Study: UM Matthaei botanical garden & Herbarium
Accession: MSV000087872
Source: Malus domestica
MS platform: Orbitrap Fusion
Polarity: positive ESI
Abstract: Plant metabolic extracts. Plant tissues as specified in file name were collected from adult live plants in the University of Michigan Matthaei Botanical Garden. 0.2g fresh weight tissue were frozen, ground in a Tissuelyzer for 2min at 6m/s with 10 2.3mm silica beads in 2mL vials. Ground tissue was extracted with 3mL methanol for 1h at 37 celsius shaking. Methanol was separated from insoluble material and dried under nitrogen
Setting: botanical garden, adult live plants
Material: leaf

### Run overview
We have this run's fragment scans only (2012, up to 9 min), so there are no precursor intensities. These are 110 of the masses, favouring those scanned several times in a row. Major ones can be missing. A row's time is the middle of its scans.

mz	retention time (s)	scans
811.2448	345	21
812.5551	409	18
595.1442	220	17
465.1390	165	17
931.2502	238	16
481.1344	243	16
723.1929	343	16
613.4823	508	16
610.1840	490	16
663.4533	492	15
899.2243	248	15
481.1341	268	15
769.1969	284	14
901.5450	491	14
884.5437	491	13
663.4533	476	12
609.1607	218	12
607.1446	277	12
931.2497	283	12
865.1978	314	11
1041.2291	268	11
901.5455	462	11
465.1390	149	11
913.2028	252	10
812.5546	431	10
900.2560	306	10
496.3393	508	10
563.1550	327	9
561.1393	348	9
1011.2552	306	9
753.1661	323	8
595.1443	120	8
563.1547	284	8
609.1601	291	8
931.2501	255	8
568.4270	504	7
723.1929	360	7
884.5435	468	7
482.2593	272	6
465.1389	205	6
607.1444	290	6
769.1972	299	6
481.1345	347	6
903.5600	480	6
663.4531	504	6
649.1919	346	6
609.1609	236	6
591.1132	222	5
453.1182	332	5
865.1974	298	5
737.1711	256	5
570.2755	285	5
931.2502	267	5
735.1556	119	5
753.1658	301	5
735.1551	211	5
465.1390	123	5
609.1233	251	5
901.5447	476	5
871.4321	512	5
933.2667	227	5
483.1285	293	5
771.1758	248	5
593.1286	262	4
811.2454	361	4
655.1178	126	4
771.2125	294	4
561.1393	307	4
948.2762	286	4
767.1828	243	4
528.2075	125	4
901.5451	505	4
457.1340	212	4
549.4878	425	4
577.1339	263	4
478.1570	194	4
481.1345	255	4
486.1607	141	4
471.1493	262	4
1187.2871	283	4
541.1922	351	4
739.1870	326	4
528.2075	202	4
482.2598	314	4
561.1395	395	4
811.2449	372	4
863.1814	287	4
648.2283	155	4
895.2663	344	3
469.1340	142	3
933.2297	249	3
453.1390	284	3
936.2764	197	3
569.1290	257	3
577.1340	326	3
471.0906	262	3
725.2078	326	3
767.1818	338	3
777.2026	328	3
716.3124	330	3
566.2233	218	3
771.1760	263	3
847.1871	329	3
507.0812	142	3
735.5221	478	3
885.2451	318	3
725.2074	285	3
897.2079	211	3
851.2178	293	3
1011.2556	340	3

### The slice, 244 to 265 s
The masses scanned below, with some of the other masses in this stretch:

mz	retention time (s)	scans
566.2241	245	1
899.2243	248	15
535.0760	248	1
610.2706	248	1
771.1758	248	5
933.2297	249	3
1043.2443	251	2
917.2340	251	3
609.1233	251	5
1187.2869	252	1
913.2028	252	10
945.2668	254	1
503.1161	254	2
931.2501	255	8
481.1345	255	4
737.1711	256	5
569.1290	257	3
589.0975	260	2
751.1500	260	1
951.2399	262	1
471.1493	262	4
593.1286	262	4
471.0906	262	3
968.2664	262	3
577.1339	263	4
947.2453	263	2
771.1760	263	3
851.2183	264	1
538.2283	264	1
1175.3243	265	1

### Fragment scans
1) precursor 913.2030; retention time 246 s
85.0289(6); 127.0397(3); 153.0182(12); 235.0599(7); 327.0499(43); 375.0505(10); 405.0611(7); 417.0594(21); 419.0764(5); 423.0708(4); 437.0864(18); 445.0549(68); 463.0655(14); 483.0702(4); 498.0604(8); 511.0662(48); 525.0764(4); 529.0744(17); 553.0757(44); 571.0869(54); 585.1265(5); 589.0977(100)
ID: Ion formula probably C42H41O23+.
Peaks: m/z 85.0289 C4H5O2+; m/z 153.0182 C7H5O4+; m/z 235.0599 C12H11O5+; m/z 327.0499 C17H11O7+; m/z 375.0505 C21H11O7+; m/z 405.0611 C22H13O8+; m/z 417.0594 C23H13O8+; m/z 419.0764 C23H15O8+; m/z 423.0708 C22H15O9+; m/z 437.0864 C23H17O9+; m/z 445.0549 C24H13O9+; m/z 463.0655 C24H15O10+; m/z 483.0702 C27H15O9+; m/z 511.0662 C28H15O10+; m/z 529.0744 C28H17O11+; m/z 553.0757 C30H17O11+; m/z 571.0869 C30H19O12+; m/z 585.1265 C28H25O14+; m/z 589.0977 C30H21O13+

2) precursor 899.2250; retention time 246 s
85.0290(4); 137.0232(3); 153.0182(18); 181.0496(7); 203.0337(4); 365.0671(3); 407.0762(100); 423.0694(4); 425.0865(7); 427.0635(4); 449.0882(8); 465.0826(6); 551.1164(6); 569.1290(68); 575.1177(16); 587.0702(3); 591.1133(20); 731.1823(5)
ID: C42H43O22+; most likely C42H42O22 as [M+H]+. No structure assigned.
Peaks: m/z 153.0182 C7H5O4+; m/z 181.0496 C9H9O4+; m/z 407.0762 C22H15O8+; m/z 423.0694 C22H15O9+; m/z 425.0865 C22H17O9+; m/z 449.0882 C24H17O9+; m/z 465.0826 C24H17O10+; m/z 551.1164 C28H23O12+; m/z 569.1290 C28H25O13+; m/z 575.1177 C30H23O12+; m/z 591.1133 C30H23O13+; m/z 731.1823 C34H35O18+

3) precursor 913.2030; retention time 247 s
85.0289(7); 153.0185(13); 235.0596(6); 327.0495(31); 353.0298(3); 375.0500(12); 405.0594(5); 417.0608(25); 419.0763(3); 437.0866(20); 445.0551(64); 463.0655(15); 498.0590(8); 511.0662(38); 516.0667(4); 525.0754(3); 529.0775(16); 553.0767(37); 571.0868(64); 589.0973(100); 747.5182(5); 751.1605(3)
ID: Ion formula probably C42H41O23+.
Peaks: m/z 85.0289 C4H5O2+; m/z 153.0185 C7H5O4+; m/z 235.0596 C12H11O5+; m/z 327.0495 C17H11O7+; m/z 375.0500 C21H11O7+; m/z 405.0594 C22H13O8+; m/z 417.0608 C23H13O8+; m/z 437.0866 C23H17O9+; m/z 445.0551 C24H13O9+; m/z 463.0655 C24H15O10+; m/z 511.0662 C28H15O10+; m/z 529.0775 C28H17O11+; m/z 553.0767 C30H17O11+; m/z 571.0868 C30H19O12+; m/z 589.0973 C30H21O13+

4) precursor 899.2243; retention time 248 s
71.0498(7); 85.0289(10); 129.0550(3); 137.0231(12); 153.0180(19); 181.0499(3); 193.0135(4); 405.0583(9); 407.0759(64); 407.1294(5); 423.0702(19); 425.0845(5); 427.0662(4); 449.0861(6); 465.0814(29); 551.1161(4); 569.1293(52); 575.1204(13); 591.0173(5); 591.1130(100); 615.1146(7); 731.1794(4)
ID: Ion formula probably C42H43O22+.
Peaks: m/z 71.0498 C4H7O+; m/z 85.0289 C4H5O2+; m/z 137.0231 C7H5O3+; m/z 153.0180 C7H5O4+; m/z 407.0759 C22H15O8+; m/z 407.1294 C27H19O4+; m/z 423.0702 C22H15O9+; m/z 449.0861 C24H17O9+; m/z 465.0814 C24H17O10+; m/z 551.1161 C28H23O12+; m/z 569.1293 C28H25O13+; m/z 575.1204 C30H23O12+; m/z 591.1130 C30H23O13+; m/z 615.1146 C32H23O13+

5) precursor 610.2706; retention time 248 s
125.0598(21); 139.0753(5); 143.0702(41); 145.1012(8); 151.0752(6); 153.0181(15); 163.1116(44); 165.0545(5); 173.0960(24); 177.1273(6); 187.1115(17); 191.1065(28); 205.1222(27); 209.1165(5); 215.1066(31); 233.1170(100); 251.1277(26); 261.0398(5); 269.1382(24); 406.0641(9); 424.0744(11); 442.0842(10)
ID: C26H44NO15+; most likely C26H40O15 as [M+NH4]+. No structure assigned.
Peaks: m/z 125.0598 C7H9O2+; m/z 139.0753 C8H11O2+; m/z 143.0702 C7H11O3+; m/z 145.1012 C11H13+; m/z 151.0752 C9H11O2+; m/z 153.0181 C7H5O4+; m/z 163.1116 C11H15O+; m/z 165.0545 C9H9O3+; m/z 173.0960 C12H13O+; m/z 177.1273 C12H17O+; m/z 187.1115 C13H15O+; m/z 191.1065 C12H15O2+; m/z 205.1222 C13H17O2+; m/z 209.1165 C12H17O3+; m/z 215.1066 C14H15O2+; m/z 233.1170 C14H17O3+; m/z 251.1277 C14H19O4+; m/z 261.0398 C13H9O6+; m/z 269.1382 C14H21O5+; m/z 424.0744 C14H18NO14+; m/z 442.0842 C14H20NO15+

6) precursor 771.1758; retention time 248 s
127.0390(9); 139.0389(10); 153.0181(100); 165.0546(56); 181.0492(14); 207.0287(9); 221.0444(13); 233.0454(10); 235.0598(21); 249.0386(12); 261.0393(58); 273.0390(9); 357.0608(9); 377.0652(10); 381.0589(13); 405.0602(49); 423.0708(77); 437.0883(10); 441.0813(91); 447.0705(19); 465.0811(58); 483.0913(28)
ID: C36H35O19+; most likely C36H34O19 as [M+H]+. No structure assigned.
Peaks: m/z 127.0390 C6H7O3+; m/z 139.0389 C7H7O3+; m/z 153.0181 C7H5O4+; m/z 165.0546 C9H9O3+; m/z 181.0492 C9H9O4+; m/z 207.0287 C10H7O5+; m/z 221.0444 C11H9O5+; m/z 233.0454 C12H9O5+; m/z 235.0598 C12H11O5+; m/z 249.0386 C12H9O6+; m/z 261.0393 C13H9O6+; m/z 273.0390 C14H9O6+; m/z 357.0608 C18H13O8+; m/z 377.0652 C21H13O7+; m/z 405.0602 C22H13O8+; m/z 423.0708 C22H15O9+; m/z 437.0883 C23H17O9+; m/z 441.0813 C22H17O10+; m/z 447.0705 C24H15O9+; m/z 465.0811 C24H17O10+; m/z 483.0913 C24H19O11+

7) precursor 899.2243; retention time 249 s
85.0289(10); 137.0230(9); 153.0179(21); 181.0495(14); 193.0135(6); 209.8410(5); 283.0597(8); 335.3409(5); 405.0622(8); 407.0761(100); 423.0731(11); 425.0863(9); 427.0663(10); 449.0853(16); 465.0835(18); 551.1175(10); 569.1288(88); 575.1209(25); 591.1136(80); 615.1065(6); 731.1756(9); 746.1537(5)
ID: C42H43O22+; most likely C42H42O22 as [M+H]+. No structure assigned.
Peaks: m/z 85.0289 C4H5O2+; m/z 137.0230 C7H5O3+; m/z 153.0179 C7H5O4+; m/z 181.0495 C9H9O4+; m/z 193.0135 C9H5O5+; m/z 283.0597 C16H11O5+; m/z 405.0622 C22H13O8+; m/z 407.0761 C22H15O8+; m/z 423.0731 C22H15O9+; m/z 425.0863 C22H17O9+; m/z 427.0663 C21H15O10+; m/z 449.0853 C24H17O9+; m/z 465.0835 C24H17O10+; m/z 551.1175 C28H23O12+; m/z 569.1288 C28H25O13+; m/z 575.1209 C30H23O12+; m/z 591.1136 C30H23O13+; m/z 615.1065 C21H27O21+; m/z 731.1756 C41H31O13+

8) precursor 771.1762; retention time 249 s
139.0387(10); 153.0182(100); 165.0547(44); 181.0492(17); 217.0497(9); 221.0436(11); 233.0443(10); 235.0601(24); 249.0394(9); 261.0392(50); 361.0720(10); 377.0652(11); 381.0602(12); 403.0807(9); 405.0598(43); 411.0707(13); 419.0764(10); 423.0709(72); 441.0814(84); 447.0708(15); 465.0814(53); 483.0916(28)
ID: C36H35O19+; most likely C36H34O19 as [M+H]+. No structure assigned.
Peaks: m/z 139.0387 C7H7O3+; m/z 153.0182 C7H5O4+; m/z 165.0547 C9H9O3+; m/z 181.0492 C9H9O4+; m/z 217.0497 C12H9O4+; m/z 221.0436 C11H9O5+; m/z 233.0443 C12H9O5+; m/z 235.0601 C12H11O5+; m/z 249.0394 C12H9O6+; m/z 261.0392 C13H9O6+; m/z 361.0720 C21H13O6+; m/z 377.0652 C21H13O7+; m/z 381.0602 C20H13O8+; m/z 403.0807 C23H15O7+; m/z 405.0598 C22H13O8+; m/z 411.0707 C21H15O9+; m/z 419.0764 C23H15O8+; m/z 423.0709 C22H15O9+; m/z 441.0814 C22H17O10+; m/z 447.0708 C24H15O9+; m/z 465.0814 C24H17O10+; m/z 483.0916 C24H19O11+

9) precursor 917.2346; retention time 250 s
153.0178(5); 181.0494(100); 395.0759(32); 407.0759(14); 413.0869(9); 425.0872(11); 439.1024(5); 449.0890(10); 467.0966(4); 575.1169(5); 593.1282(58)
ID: Ion formula probably C42H45O23+.
Peaks: m/z 153.0178 C7H5O4+; m/z 181.0494 C9H9O4+; m/z 395.0759 C21H15O8+; m/z 407.0759 C22H15O8+; m/z 413.0869 C21H17O9+; m/z 425.0872 C22H17O9+; m/z 439.1024 C23H19O9+; m/z 449.0890 C24H17O9+; m/z 467.0966 C24H19O10+; m/z 575.1169 C30H23O12+; m/z 593.1282 C30H25O13+

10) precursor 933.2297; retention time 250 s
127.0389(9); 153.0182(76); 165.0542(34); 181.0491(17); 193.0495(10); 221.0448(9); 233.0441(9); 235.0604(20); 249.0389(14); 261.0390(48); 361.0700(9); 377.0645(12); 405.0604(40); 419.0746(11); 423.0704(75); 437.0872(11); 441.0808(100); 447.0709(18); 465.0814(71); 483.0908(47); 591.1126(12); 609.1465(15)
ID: C42H45O24+; most likely C42H44O24 as [M+H]+. No structure assigned.
Peaks: m/z 127.0389 C6H7O3+; m/z 153.0182 C7H5O4+; m/z 165.0542 C9H9O3+; m/z 181.0491 C9H9O4+; m/z 193.0495 C10H9O4+; m/z 221.0448 C11H9O5+; m/z 233.0441 C12H9O5+; m/z 235.0604 C12H11O5+; m/z 249.0389 C12H9O6+; m/z 261.0390 C13H9O6+; m/z 361.0700 C21H13O6+; m/z 377.0645 C21H13O7+; m/z 405.0604 C22H13O8+; m/z 419.0746 C23H15O8+; m/z 423.0704 C22H15O9+; m/z 437.0872 C23H17O9+; m/z 441.0808 C22H17O10+; m/z 447.0709 C24H15O9+; m/z 465.0814 C24H17O10+; m/z 483.0908 C24H19O11+; m/z 591.1126 C30H23O13+; m/z 609.1465 C27H29O16+

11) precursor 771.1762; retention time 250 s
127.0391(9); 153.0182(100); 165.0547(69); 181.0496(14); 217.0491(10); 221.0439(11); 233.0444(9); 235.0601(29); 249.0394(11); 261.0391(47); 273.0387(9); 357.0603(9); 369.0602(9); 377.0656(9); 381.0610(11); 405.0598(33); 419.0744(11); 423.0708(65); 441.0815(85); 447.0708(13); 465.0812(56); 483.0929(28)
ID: C36H35O19+; most likely C36H34O19 as [M+H]+. No structure assigned.
Peaks: m/z 127.0391 C6H7O3+; m/z 153.0182 C7H5O4+; m/z 165.0547 C9H9O3+; m/z 181.0496 C9H9O4+; m/z 217.0491 C12H9O4+; m/z 221.0439 C11H9O5+; m/z 233.0444 C12H9O5+; m/z 235.0601 C12H11O5+; m/z 249.0394 C12H9O6+; m/z 261.0391 C13H9O6+; m/z 273.0387 C14H9O6+; m/z 357.0603 C18H13O8+; m/z 369.0602 C19H13O8+; m/z 377.0656 C21H13O7+; m/z 381.0610 C20H13O8+; m/z 405.0598 C22H13O8+; m/z 423.0708 C22H15O9+; m/z 441.0815 C22H17O10+; m/z 447.0708 C24H15O9+; m/z 465.0812 C24H17O10+; m/z 483.0929 C24H19O11+

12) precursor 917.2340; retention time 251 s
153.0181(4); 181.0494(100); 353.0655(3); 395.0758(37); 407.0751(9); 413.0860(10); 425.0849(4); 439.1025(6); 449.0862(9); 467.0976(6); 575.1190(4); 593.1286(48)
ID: Ion formula probably C42H45O23+.
Peaks: m/z 153.0181 C7H5O4+; m/z 181.0494 C9H9O4+; m/z 395.0758 C21H15O8+; m/z 407.0751 C22H15O8+; m/z 413.0860 C21H17O9+; m/z 439.1025 C23H19O9+; m/z 449.0862 C24H17O9+; m/z 467.0976 C24H19O10+; m/z 593.1286 C30H25O13+

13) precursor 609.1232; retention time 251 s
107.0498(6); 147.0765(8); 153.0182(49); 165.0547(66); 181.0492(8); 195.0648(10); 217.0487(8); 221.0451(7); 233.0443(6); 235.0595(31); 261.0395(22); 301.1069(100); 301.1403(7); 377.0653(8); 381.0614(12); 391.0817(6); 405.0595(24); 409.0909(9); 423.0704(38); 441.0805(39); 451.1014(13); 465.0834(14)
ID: C30H25O14+; most likely C30H24O14 as [M+H]+. No structure assigned.
Peaks: m/z 107.0498 C7H7O+; m/z 153.0182 C7H5O4+; m/z 165.0547 C9H9O3+; m/z 181.0492 C9H9O4+; m/z 195.0648 C10H11O4+; m/z 217.0487 C12H9O4+; m/z 221.0451 C11H9O5+; m/z 233.0443 C12H9O5+; m/z 235.0595 C12H11O5+; m/z 261.0395 C13H9O6+; m/z 301.1069 C17H17O5+; m/z 377.0653 C21H13O7+; m/z 381.0614 C20H13O8+; m/z 391.0817 C22H15O7+; m/z 405.0595 C22H13O8+; m/z 409.0909 C22H17O8+; m/z 423.0704 C22H15O9+; m/z 441.0805 C22H17O10+; m/z 451.1014 C24H19O9+; m/z 465.0834 C24H17O10+
Candidates for C30H24O14 [M+H]+, with the chance of each: O=C1C(O)=C2c3c(C4Oc5cc(O)cc(O)c5CC4O)cc(O)c(O)c3OC23CC1(O)OC1Cc2c(O)cc(O)cc2OC13 (0.07); Oc1cc(O)c2c(c1)OC1(c3cc(O)c(O)c(O)c3)Oc3cc4c(c(O)c3C2C1O)CC(O)C(c1cc(O)c(O)c(O)c1)O4 (0.04); other (0.89)

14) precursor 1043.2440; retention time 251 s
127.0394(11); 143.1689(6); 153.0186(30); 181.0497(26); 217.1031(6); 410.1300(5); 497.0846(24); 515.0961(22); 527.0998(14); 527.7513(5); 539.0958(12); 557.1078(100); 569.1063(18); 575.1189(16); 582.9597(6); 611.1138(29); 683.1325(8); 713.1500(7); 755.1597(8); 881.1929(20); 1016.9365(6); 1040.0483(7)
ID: Neutral losses: C6H10O5 to 881.1929. Fragments with one fitting formula: 127.0394 C6H7O3+. Formula: undetermined. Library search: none.

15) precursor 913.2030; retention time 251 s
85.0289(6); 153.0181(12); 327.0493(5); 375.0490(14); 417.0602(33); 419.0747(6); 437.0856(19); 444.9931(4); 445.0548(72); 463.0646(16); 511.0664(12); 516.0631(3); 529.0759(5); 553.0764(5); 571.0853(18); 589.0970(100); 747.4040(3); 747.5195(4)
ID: Neutral losses: C12H20O10 to 589.0970. Fragments with one fitting formula: 85.0289 C4H5O2+. Formula: undetermined. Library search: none.

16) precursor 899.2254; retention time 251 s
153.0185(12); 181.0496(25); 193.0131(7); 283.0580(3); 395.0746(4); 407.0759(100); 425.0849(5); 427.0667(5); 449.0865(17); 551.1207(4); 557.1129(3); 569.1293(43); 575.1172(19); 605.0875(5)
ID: C42H43O22+; most likely C42H42O22 as [M+H]+. No structure assigned.
Peaks: m/z 153.0185 C7H5O4+; m/z 181.0496 C9H9O4+; m/z 193.0131 C9H5O5+; m/z 395.0746 C21H15O8+; m/z 407.0759 C22H15O8+; m/z 427.0667 C21H15O10+; m/z 449.0865 C24H17O9+; m/z 551.1207 C28H23O12+; m/z 569.1293 C28H25O13+; m/z 575.1172 C30H23O12+

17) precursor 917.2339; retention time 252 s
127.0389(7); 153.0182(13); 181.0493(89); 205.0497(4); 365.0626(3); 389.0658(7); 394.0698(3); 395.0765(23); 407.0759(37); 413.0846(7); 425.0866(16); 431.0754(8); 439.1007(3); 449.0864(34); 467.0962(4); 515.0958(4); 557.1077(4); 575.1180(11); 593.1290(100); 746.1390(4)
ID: Ion formula probably C42H45O23+.
Peaks: m/z 127.0389 C6H7O3+; m/z 153.0182 C7H5O4+; m/z 181.0493 C9H9O4+; m/z 205.0497 C11H9O4+; m/z 389.0658 C22H13O7+; m/z 395.0765 C21H15O8+; m/z 407.0759 C22H15O8+; m/z 425.0866 C22H17O9+; m/z 431.0754 C24H15O8+; m/z 449.0864 C24H17O9+; m/z 467.0962 C24H19O10+; m/z 515.0958 C28H19O10+; m/z 575.1180 C30H23O12+; m/z 593.1290 C30H25O13+

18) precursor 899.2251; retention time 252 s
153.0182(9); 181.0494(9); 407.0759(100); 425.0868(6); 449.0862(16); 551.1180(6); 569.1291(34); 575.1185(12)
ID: C42H43O22+; most likely C42H42O22 as [M+H]+. No structure assigned.
Peaks: m/z 153.0182 C7H5O4+; m/z 181.0494 C9H9O4+; m/z 407.0759 C22H15O8+; m/z 425.0868 C22H17O9+; m/z 449.0862 C24H17O9+; m/z 551.1180 C28H23O12+; m/z 569.1291 C28H25O13+; m/z 575.1185 C30H23O12+

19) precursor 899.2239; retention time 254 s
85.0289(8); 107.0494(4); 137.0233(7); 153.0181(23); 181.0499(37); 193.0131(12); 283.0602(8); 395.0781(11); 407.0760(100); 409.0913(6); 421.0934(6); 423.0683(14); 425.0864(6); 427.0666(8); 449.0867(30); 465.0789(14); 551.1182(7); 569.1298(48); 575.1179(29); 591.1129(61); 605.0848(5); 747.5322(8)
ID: C42H43O22+; most likely C42H42O22 as [M+H]+. No structure assigned.
Peaks: m/z 85.0289 C4H5O2+; m/z 107.0494 C7H7O+; m/z 137.0233 C7H5O3+; m/z 153.0181 C7H5O4+; m/z 181.0499 C9H9O4+; m/z 193.0131 C9H5O5+; m/z 283.0602 C16H11O5+; m/z 395.0781 C21H15O8+; m/z 407.0760 C22H15O8+; m/z 409.0913 C22H17O8+; m/z 421.0934 C23H17O8+; m/z 425.0864 C22H17O9+; m/z 427.0666 C21H15O10+; m/z 449.0867 C24H17O9+; m/z 551.1182 C28H23O12+; m/z 569.1298 C28H25O13+; m/z 575.1179 C30H23O12+; m/z 591.1129 C30H23O13+; m/z 605.0848 C19H25O22+

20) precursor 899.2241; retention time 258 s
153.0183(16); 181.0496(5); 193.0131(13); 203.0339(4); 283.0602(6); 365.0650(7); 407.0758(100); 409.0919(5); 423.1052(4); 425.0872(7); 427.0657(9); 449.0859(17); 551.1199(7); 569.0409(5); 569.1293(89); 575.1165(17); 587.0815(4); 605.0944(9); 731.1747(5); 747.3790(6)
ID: C42H43O22+; most likely C42H42O22 as [M+H]+. No structure assigned.
Peaks: m/z 153.0183 C7H5O4+; m/z 181.0496 C9H9O4+; m/z 193.0131 C9H5O5+; m/z 283.0602 C16H11O5+; m/z 365.0650 C20H13O7+; m/z 407.0758 C22H15O8+; m/z 409.0919 C22H17O8+; m/z 425.0872 C22H17O9+; m/z 427.0657 C21H15O10+; m/z 449.0859 C24H17O9+; m/z 551.1199 C28H23O12+; m/z 569.0409 C22H17O18+; m/z 569.1293 C28H25O13+; m/z 575.1165 C30H23O12+; m/z 587.0815 C30H19O13+; m/z 605.0944 C30H21O14+; m/z 731.1747 C41H31O13+

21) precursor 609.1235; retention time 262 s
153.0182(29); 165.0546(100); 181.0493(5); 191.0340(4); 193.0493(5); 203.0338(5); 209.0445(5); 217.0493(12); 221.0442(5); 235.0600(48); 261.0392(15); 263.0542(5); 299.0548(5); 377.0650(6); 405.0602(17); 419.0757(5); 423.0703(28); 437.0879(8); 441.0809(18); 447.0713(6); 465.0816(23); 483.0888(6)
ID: C30H25O14+; most likely C30H24O14 as [M+H]+. No structure assigned.
Peaks: m/z 153.0182 C7H5O4+; m/z 165.0546 C9H9O3+; m/z 181.0493 C9H9O4+; m/z 191.0340 C10H7O4+; m/z 193.0493 C10H9O4+; m/z 203.0338 C11H7O4+; m/z 209.0445 C10H9O5+; m/z 217.0493 C12H9O4+; m/z 221.0442 C11H9O5+; m/z 235.0600 C12H11O5+; m/z 261.0392 C13H9O6+; m/z 263.0542 C13H11O6+; m/z 299.0548 C16H11O6+; m/z 377.0650 C21H13O7+; m/z 405.0602 C22H13O8+; m/z 419.0757 C23H15O8+; m/z 423.0703 C22H15O9+; m/z 437.0879 C23H17O9+; m/z 441.0809 C22H17O10+; m/z 447.0713 C24H15O9+; m/z 465.0816 C24H17O10+
Candidates for C30H24O14 [M+H]+, with the chance of each: O=C1C(O)=C2c3c(C4Oc5cc(O)cc(O)c5CC4O)cc(O)c(O)c3OC23CC1(O)OC1Cc2c(O)cc(O)cc2OC13 (0.08); Oc1cc(O)c2c(c1)OC1(c3cc(O)c(O)c(O)c3)Oc3cc4c(c(O)c3C2C1O)CC(O)C(c1cc(O)c(O)c(O)c1)O4 (0.04); other (0.88)

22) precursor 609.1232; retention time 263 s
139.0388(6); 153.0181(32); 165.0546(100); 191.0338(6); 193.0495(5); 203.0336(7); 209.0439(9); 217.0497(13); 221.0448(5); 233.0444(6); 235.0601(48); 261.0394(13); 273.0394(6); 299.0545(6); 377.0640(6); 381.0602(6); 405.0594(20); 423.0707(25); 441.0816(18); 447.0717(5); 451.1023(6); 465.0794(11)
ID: C30H25O14+; most likely C30H24O14 as [M+H]+. No structure assigned.
Peaks: m/z 139.0388 C7H7O3+; m/z 153.0181 C7H5O4+; m/z 165.0546 C9H9O3+; m/z 191.0338 C10H7O4+; m/z 193.0495 C10H9O4+; m/z 203.0336 C11H7O4+; m/z 209.0439 C10H9O5+; m/z 217.0497 C12H9O4+; m/z 221.0448 C11H9O5+; m/z 233.0444 C12H9O5+; m/z 235.0601 C12H11O5+; m/z 261.0394 C13H9O6+; m/z 273.0394 C14H9O6+; m/z 299.0545 C16H11O6+; m/z 381.0602 C20H13O8+; m/z 405.0594 C22H13O8+; m/z 423.0707 C22H15O9+; m/z 441.0816 C22H17O10+; m/z 447.0717 C24H15O9+; m/z 451.1023 C24H19O9+
Candidates for C30H24O14 [M+H]+, with the chance of each: O=C1C(O)=C2c3c(C4Oc5cc(O)cc(O)c5CC4O)cc(O)c(O)c3OC23CC1(O)OC1Cc2c(O)cc(O)cc2OC13 (0.07); Oc1cc(O)c2c(c1)OC1(c3cc(O)c(O)c(O)c3)Oc3cc4c(c(O)c3C2C1O)CC(O)C(c1cc(O)c(O)c(O)c1)O4 (0.04); other (0.89)

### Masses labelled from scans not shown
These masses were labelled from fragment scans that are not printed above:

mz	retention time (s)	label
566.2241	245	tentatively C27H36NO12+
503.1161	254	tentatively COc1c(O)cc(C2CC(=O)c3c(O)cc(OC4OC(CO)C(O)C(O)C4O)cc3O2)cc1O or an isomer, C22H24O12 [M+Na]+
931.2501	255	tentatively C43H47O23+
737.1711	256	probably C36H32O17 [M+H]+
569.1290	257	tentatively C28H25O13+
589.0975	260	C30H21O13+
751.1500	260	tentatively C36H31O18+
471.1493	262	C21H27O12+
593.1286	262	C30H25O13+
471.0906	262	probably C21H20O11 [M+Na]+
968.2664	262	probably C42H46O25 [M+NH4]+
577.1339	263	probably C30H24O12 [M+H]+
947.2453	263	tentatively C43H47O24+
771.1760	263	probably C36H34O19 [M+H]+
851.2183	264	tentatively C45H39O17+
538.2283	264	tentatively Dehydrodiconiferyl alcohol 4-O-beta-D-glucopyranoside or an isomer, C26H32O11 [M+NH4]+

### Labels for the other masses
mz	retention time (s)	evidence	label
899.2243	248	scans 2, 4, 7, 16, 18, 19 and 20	probably C42H42O22 [M+H]+
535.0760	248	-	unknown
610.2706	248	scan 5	probably C26H40O15 [M+NH4]+
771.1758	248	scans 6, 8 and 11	probably C36H34O19 [M+H]+
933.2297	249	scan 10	probably C42H44O24 [M+H]+
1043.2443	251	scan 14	unknown
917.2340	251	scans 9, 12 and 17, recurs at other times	tentatively C42H45O23+ (perhaps background, or a peak's tail)
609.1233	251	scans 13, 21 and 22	probably C30H24O14 [M+H]+
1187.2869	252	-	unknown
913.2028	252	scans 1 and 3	tentatively C42H41O23+
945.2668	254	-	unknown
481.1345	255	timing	probably [M+H]+ of the molecule that gives 503.1161 (C22H24O12)
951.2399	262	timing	probably [M+H]+ of the molecule that gives 968.2664 (C42H46O25)
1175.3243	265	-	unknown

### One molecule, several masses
- At 254 s, 2 masses probably come from one molecule, tentatively COc1c(O)cc(C2CC(=O)c3c(O)cc(OC4OC(CO)C(O)C(O)C4O)cc3O2)cc1O or an isomer (C22H24O12): 503.1161 [M+Na]+ and 481.1345 [M+H]+.
- At 262 s, 2 masses probably come from one molecule, C42H46O25: 968.2664 [M+NH4]+ and 951.2399 [M+H]+.